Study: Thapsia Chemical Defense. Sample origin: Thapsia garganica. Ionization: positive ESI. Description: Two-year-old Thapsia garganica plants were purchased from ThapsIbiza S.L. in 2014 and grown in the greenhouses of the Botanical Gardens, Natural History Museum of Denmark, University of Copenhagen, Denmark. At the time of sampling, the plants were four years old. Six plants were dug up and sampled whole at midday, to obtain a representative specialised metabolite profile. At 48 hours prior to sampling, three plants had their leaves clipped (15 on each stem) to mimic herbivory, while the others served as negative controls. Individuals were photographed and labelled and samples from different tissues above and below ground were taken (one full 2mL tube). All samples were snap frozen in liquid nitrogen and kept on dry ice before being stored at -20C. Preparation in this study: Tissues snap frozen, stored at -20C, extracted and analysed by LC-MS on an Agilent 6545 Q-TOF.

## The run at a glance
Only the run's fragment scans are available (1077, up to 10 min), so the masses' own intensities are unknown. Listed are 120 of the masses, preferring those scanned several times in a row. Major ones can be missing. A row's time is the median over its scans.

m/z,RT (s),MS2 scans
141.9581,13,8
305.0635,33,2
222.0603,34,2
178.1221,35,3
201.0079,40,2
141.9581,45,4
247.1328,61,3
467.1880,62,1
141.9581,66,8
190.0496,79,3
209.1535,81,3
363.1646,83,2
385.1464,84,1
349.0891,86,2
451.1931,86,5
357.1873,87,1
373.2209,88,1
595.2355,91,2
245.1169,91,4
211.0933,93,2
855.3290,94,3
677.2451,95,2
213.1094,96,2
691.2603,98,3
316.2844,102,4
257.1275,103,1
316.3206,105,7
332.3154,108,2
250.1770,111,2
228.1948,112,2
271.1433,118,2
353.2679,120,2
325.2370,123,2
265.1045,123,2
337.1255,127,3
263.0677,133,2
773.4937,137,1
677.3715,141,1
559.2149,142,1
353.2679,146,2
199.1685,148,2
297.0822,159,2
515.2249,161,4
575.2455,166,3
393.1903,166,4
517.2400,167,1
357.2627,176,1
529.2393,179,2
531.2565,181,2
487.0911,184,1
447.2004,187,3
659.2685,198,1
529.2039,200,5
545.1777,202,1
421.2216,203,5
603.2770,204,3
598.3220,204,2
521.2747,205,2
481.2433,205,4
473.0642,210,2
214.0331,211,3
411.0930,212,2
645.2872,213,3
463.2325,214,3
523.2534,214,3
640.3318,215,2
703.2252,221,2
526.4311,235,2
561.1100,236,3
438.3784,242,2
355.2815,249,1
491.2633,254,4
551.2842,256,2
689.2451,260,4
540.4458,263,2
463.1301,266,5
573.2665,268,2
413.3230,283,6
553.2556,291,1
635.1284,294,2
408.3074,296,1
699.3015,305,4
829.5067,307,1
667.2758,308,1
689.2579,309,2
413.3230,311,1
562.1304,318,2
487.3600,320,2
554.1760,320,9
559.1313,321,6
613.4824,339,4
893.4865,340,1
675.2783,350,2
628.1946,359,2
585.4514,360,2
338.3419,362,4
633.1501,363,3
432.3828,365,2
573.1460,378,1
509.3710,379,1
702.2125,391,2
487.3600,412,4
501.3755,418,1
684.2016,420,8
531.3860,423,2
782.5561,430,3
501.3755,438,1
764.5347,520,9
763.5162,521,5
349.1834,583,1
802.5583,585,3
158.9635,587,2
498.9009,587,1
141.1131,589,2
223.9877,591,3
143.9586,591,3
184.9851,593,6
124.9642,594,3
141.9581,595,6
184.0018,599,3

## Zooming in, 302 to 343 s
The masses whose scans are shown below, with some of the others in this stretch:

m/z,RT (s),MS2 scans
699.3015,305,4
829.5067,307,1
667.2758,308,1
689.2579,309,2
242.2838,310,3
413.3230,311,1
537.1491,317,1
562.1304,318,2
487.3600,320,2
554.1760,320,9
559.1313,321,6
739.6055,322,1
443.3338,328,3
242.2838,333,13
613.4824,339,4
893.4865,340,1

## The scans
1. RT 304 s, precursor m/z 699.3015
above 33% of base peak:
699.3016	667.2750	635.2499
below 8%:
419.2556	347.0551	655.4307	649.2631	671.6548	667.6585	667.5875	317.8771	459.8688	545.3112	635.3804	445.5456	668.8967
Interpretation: Ion C38H43N4O9+, likely [M+H]+ of C38H42N4O9; structure open. Confidence 0.92. Class: Tetrapyrroles and derivatives.
Assigned peaks: m/z 635.2499 C36H35N4O7+ | m/z 649.2631 C37H37N4O7+ | m/z 667.2750 C37H39N4O8+ (CH4O lost) | m/z 699.3016 C38H43N4O9+ precursor
Possible structures for C38H42N4O9 [M+H]+ (probability): COC(=O)CCC1=C(CC(=O)OC)c2cc3[nH]c(cc4nc(cc5[nH]c(cc1n2)c(CCC(=O)OC)c5CC(=O)OC)C(C)(C)C4=O)c(C)c3C: 0.10 | COC(=O)CCC1=C(CC(=O)OC)c2cc3[nH]c(cc4nc(cc5[nH]c(cc1n2)c(CCC(=O)OC)c5CC(=O)OC)C(=O)C4(C)C)c(C)c3C: 0.08 | CCc1c(C)c2cc3[nH]c(cc4nc(c(C(C(=O)OC)C(=O)OC)c5nc(cc1[nH]2)C(C)=C5C(=O)OC)C(CCC(=O)OC)C4C)c(C)c3C=O (in silico): 0.04 | something else: 0.78

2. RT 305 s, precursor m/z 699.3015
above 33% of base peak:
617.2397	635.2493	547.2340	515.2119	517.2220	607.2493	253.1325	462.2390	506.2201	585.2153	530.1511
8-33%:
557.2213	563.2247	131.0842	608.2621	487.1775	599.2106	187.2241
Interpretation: Ion C38H43N4O9+, likely [M+H]+ of C38H42N4O9; structure open. A better scan would help confirm this. Confidence 0.90.
Assigned peaks: m/z 131.0842 C10H11+ | m/z 253.1325 C16H17N2O+ | m/z 506.2201 C35H28N3O+ | m/z 515.2119 C25H31N4O8+ | m/z 530.1511 C28H24N3O8+ | m/z 557.2213 C27H33N4O9+ | m/z 585.2153 C35H29N4O5+ | m/z 599.2106 C32H31N4O8+ | m/z 617.2397 C36H33N4O6+ | m/z 635.2493 C36H35N4O7+
Possible structures for C38H42N4O9 [M+H]+ (probability): COC(=O)CCC1=C(CC(=O)OC)c2cc3[nH]c(cc4nc(cc5[nH]c(cc1n2)c(CCC(=O)OC)c5CC(=O)OC)C(C)(C)C4=O)c(C)c3C: 0.08 | COC(=O)CCC1=C(CC(=O)OC)c2cc3[nH]c(cc4nc(cc5[nH]c(cc1n2)c(CCC(=O)OC)c5CC(=O)OC)C(=O)C4(C)C)c(C)c3C: 0.07 | CCc1c(C)c2cc3[nH]c(cc4nc(c(C(C(=O)OC)C(=O)OC)c5nc(cc1[nH]2)C(C)=C5C(=O)OC)C(CCC(=O)OC)C4C)c(C)c3C=O (in silico): 0.04 | something else: 0.81

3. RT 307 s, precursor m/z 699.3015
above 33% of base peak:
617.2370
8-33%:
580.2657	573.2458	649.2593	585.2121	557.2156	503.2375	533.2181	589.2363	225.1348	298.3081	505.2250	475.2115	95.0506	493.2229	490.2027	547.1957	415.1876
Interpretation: Ion C38H43N4O9+, likely [M+H]+ of C38H42N4O9; structure open. Confidence 0.88. Class: Tetrapyrroles and derivatives. A better scan would help confirm this.
Assigned peaks: m/z 225.1348 C10H17N4O2+ | m/z 503.2375 C26H35N2O8+ | m/z 547.1957 C31H31O9+ | m/z 557.2156 C33H33O8+ | m/z 589.2363 C32H35N3O8+• | m/z 617.2370 C36H33N4O6+ | m/z 649.2593 C37H37N4O7+
Possible structures for C38H42N4O9 [M+H]+ (probability): COC(=O)CCC1=C(CC(=O)OC)c2cc3[nH]c(cc4nc(cc5[nH]c(cc1n2)c(CCC(=O)OC)c5CC(=O)OC)C(C)(C)C4=O)c(C)c3C: 0.08 | COC(=O)CCC1=C(CC(=O)OC)c2cc3[nH]c(cc4nc(cc5[nH]c(cc1n2)c(CCC(=O)OC)c5CC(=O)OC)C(=O)C4(C)C)c(C)c3C: 0.07 | CCc1c(C)c2cc3[nH]c(cc4nc(c(C(C(=O)OC)C(=O)OC)c5nc(cc1[nH]2)C(C)=C5C(=O)OC)C(CCC(=O)OC)C4C)c(C)c3C=O (in silico): 0.04 | something else: 0.81

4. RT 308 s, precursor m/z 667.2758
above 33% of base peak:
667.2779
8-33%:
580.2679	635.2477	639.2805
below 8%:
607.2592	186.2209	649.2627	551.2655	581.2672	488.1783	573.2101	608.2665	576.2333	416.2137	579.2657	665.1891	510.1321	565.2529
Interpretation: Ion C37H39N4O8+, likely [M+H]+ of C37H38N4O8; structure open. Confidence 0.92.
Assigned peaks: m/z 488.1783 C27H26N3O6+ | m/z 573.2101 C34H29N4O5+ | m/z 581.2672 C35H37N2O6+ (C2H2N2O2 lost) | m/z 635.2477 C36H35N4O7+ (CH4O lost) | m/z 639.2805 C36H39N4O7+ (CO lost) | m/z 649.2627 C37H37N4O7+ (H2O lost) | m/z 667.2779 C37H39N4O8+ precursor

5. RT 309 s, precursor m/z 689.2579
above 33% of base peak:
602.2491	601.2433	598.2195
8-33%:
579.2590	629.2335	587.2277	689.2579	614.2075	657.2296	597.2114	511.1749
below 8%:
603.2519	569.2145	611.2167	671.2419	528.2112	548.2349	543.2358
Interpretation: Elutes with scan 4, and the two masses fit one molecule, C37H38N4O8, as [M+H]+ there and [M+Na]+ here. So this ion is probably C37H38N4NaO8+.
Assigned peaks: m/z 611.2167 C36H32N2NaO6+ (CH6N2O2 lost) | m/z 614.2075 C34H31N4NaO6+• | m/z 629.2335 C35H34N4NaO6+ (C2H4O2 lost) | m/z 657.2296 C36H34N4NaO7+ (CH4O lost) | m/z 671.2419 C37H36N4NaO7+ (H2O lost) | m/z 689.2579 C37H38N4NaO8+ precursor

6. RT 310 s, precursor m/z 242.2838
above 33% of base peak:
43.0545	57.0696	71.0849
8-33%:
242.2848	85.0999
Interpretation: The ion is C16H36N+. Confidence 1.00.
Assigned peaks: m/z 43.0545 C3H7+ | m/z 57.0696 C4H9+ | m/z 71.0849 C5H11+ | m/z 85.0999 C6H13+ | m/z 242.2848 C16H36N+ precursor

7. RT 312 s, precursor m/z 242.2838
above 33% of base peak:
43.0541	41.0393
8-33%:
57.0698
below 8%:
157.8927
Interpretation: The ion is C16H36N+. Confidence 1.00.
Assigned peaks: m/z 41.0393 C3H5+ | m/z 43.0541 C3H7+ | m/z 57.0698 C4H9+

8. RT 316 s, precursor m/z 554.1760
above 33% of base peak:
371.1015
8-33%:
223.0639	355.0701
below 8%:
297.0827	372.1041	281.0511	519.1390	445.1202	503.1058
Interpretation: Reads as siloxane background ion. Confidence 0.95.

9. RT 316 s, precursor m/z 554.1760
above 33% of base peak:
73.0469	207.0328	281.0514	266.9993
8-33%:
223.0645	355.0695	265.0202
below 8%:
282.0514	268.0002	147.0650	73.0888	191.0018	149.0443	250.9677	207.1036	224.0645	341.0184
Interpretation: Reads as siloxane background ion. Confidence 0.95.

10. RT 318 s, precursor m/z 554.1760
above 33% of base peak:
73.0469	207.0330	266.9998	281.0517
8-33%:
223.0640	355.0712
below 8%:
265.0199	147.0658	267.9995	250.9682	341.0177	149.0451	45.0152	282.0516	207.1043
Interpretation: Reads as siloxane background ion. Confidence 0.95.

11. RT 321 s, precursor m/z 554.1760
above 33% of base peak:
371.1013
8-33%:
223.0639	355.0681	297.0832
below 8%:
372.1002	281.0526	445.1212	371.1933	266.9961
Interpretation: Reads as siloxane background ion. Confidence 0.95.

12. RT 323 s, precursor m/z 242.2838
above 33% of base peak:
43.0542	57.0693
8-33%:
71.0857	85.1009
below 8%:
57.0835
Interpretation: The ion is C16H36N+. Confidence 1.00.
Assigned peaks: m/z 43.0542 C3H7+ | m/z 57.0693 C4H9+ | m/z 71.0857 C5H11+ | m/z 85.1009 C6H13+

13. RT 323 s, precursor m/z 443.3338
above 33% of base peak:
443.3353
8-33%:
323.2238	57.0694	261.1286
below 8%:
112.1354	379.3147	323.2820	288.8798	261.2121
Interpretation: Ion C23H48NaO6+, likely [M+Na]+ of C23H48O6; structure open. Confidence 0.71.
Assigned peaks: m/z 57.0694 C4H9+ | m/z 261.1286 C10H22NaO6+ | m/z 379.3147 C22H44NaO3+ (CH2O2 + H2O lost) | m/z 443.3353 C23H48NaO6+ precursor
Possible structures for C23H48O6 [M+Na]+ (probability): 2-[2-[2-[2-(2-tridecoxyethoxy)ethoxy]ethoxy]ethoxy]ethanol, CCCCCCCCCCCCCOCCOCCOCCOCCOCCO: 0.21 | CC(C)CCCCCCCCCCOCCOCCOCCOCCOCCO: 0.05 | something else: 0.74

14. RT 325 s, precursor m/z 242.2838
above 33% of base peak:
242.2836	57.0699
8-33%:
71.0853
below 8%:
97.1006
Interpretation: The ion is C16H36N+. Confidence 1.00.
Assigned peaks: m/z 57.0699 C4H9+ | m/z 71.0853 C5H11+ | m/z 97.1006 C7H13+ | m/z 242.2836 C16H36N+ precursor

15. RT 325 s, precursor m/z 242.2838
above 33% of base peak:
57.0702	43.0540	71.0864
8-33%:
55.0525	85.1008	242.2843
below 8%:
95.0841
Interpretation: The ion is C16H36N+. Confidence 1.00.
Assigned peaks: m/z 43.0540 C3H7+ | m/z 57.0702 C4H9+ | m/z 71.0864 C5H11+ | m/z 85.1008 C6H13+ | m/z 242.2843 C16H36N+ precursor

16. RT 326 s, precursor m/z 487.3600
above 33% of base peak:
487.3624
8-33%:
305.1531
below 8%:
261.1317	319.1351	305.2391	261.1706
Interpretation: Best ion formula, uncertain: C25H52NaO7+. A better scan would help confirm this.

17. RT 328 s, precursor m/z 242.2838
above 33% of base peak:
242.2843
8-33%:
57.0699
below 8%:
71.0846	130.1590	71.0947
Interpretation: The ion is C16H36N+. Confidence 1.00. Class: Organonitrogen compounds.
Assigned peaks: m/z 57.0699 C4H9+ | m/z 71.0846 C5H11+ | m/z 130.1590 C8H20N+ | m/z 242.2843 C16H36N+ precursor

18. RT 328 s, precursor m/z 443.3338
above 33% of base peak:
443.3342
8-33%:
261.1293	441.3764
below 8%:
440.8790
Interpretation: Best ion formula, uncertain: C23H48NaO6+. Confidence 0.81. Class: Organooxygen compounds.
Assigned peaks: m/z 261.1293 C10H22NaO6+ | m/z 443.3342 C23H48NaO6+ precursor
Possible structures for C23H48O6 [M+Na]+ (probability): 2-[2-[2-[2-(2-tridecoxyethoxy)ethoxy]ethoxy]ethoxy]ethanol, CCCCCCCCCCCCCOCCOCCOCCOCCOCCO: 0.25 | CC(C)CCCCCCCCCCOCCOCCOCCOCCOCCO: 0.04 | something else: 0.71

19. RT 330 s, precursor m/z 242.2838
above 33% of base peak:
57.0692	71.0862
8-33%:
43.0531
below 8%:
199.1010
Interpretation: The ion is C16H36N+. Confidence 1.00.
Assigned peaks: m/z 43.0531 C3H7+ | m/z 57.0692 C4H9+ | m/z 71.0862 C5H11+

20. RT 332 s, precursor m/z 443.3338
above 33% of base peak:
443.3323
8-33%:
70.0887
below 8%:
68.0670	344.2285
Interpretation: Best ion formula, uncertain: C23H48NaO6+. A better scan would help confirm this.

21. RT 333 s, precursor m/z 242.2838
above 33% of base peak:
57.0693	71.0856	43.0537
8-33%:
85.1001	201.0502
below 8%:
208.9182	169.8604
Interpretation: The ion is C16H36N+. Confidence 1.00.
Assigned peaks: m/z 43.0537 C3H7+ | m/z 57.0693 C4H9+ | m/z 71.0856 C5H11+ | m/z 85.1001 C6H13+

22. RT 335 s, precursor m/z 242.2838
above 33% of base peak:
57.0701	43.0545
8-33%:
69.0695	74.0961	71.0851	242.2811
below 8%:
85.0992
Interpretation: The ion is C16H36N+. Confidence 1.00. Class: Organonitrogen compounds.
Assigned peaks: m/z 43.0545 C3H7+ | m/z 57.0701 C4H9+ | m/z 69.0695 C5H9+ | m/z 71.0851 C5H11+ | m/z 74.0961 C4H12N+ | m/z 242.2811 C16H36N+ precursor

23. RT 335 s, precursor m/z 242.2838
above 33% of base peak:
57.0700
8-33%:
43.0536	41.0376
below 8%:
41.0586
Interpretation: The ion is C16H36N+. Confidence 1.00.
Assigned peaks: m/z 41.0376 C3H5+ | m/z 43.0536 C3H7+ | m/z 57.0700 C4H9+

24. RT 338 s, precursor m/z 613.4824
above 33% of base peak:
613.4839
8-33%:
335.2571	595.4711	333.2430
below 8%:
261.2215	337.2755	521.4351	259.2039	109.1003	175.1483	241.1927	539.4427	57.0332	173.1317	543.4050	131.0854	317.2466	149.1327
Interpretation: The ion is C39H65O5+. Confidence 0.99.
Assigned peaks: m/z 57.0332 C3H5O+ | m/z 109.1003 C8H13+ | m/z 131.0854 C10H11+ | m/z 149.1327 C11H17+ | m/z 173.1317 C13H17+ | m/z 175.1483 C13H19+ | m/z 241.1927 C18H25+ | m/z 259.2039 C18H27O+ | m/z 261.2215 C18H29O+ | m/z 317.2466 C21H33O2+ | m/z 333.2430 C21H33O3+ | m/z 335.2571 C21H35O3+ | m/z 521.4351 C36H57O2+ (C3H8O3 lost) | m/z 539.4427 C36H59O3+ (C3H6O2 lost) | m/z 543.4050 C34H55O5+ (C5H10 lost) | m/z 595.4711 C39H63O4+ (H2O lost) | m/z 613.4839 C39H65O5+ precursor

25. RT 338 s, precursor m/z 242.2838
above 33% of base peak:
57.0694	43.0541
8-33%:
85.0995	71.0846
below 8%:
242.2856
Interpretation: The ion is C16H36N+. Confidence 1.00.
Assigned peaks: m/z 43.0541 C3H7+ | m/z 57.0694 C4H9+ | m/z 71.0846 C5H11+ | m/z 242.2856 C16H36N+ precursor

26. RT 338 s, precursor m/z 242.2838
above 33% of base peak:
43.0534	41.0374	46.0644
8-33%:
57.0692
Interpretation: The ion is C16H36N+. Confidence 1.00.
Assigned peaks: m/z 41.0374 C3H5+ | m/z 43.0534 C3H7+ | m/z 46.0644 C2H8N+ | m/z 57.0692 C4H9+

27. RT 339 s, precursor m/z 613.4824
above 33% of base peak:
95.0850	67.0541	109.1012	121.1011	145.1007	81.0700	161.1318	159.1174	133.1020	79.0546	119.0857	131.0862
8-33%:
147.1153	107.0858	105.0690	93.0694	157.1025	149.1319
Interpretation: The ion is C39H65O5+. Confidence 1.00.
Assigned peaks: m/z 67.0541 C5H7+ | m/z 79.0546 C6H7+ | m/z 81.0700 C6H9+ | m/z 93.0694 C7H9+ | m/z 95.0850 C7H11+ | m/z 105.0690 C8H9+ | m/z 107.0858 C8H11+ | m/z 109.1012 C8H13+ | m/z 119.0857 C9H11+ | m/z 121.1011 C9H13+ | m/z 131.0862 C10H11+ | m/z 133.1020 C10H13+ | m/z 145.1007 C11H13+ | m/z 147.1153 C11H15+ | m/z 149.1319 C11H17+ | m/z 159.1174 C12H15+ | m/z 161.1318 C12H17+

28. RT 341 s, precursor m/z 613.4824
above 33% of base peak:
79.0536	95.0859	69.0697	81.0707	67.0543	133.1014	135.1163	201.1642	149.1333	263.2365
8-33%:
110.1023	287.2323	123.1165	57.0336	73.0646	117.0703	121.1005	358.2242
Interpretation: Best ion formula, uncertain: C39H65O5+.
Assigned peaks: m/z 57.0336 C3H5O+ | m/z 67.0543 C5H7+ | m/z 69.0697 C5H9+ | m/z 73.0646 C4H9O+ | m/z 79.0536 C6H7+ | m/z 81.0707 C6H9+ | m/z 95.0859 C7H11+ | m/z 117.0703 C9H9+ | m/z 121.1005 C9H13+ | m/z 123.1165 C9H15+ | m/z 133.1014 C10H13+ | m/z 135.1163 C10H15+ | m/z 201.1642 C15H21+ | m/z 263.2365 C18H31O+

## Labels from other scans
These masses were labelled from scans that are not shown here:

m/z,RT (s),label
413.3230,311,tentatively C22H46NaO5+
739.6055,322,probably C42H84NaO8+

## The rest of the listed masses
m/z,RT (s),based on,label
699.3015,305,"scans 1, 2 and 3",probably C38H42N4O9 [M+H]+
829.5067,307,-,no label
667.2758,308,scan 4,probably C37H38N4O8 [M+H]+
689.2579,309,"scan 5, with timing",probably [M+Na]+ of the molecule that gives 667.2758 (C37H38N4O8)
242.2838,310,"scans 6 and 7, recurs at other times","C16H36N+ (perhaps background, or a peak's tail)"
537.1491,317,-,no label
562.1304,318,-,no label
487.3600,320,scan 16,tentatively C25H52NaO7+
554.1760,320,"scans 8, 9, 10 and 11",probably a siloxane background ion
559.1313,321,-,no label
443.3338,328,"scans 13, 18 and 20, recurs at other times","probably C23H48O6 [M+Na]+ (perhaps background, or a peak's tail)"
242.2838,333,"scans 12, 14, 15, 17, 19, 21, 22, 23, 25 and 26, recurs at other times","C16H36N+ (perhaps background, or a peak's tail)"
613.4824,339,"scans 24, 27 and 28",C39H65O5+
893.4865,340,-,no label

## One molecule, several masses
- At 308 s, 2 masses probably come from one molecule, C37H38N4O8: 667.2758 [M+H]+ and 689.2579 [M+Na]+.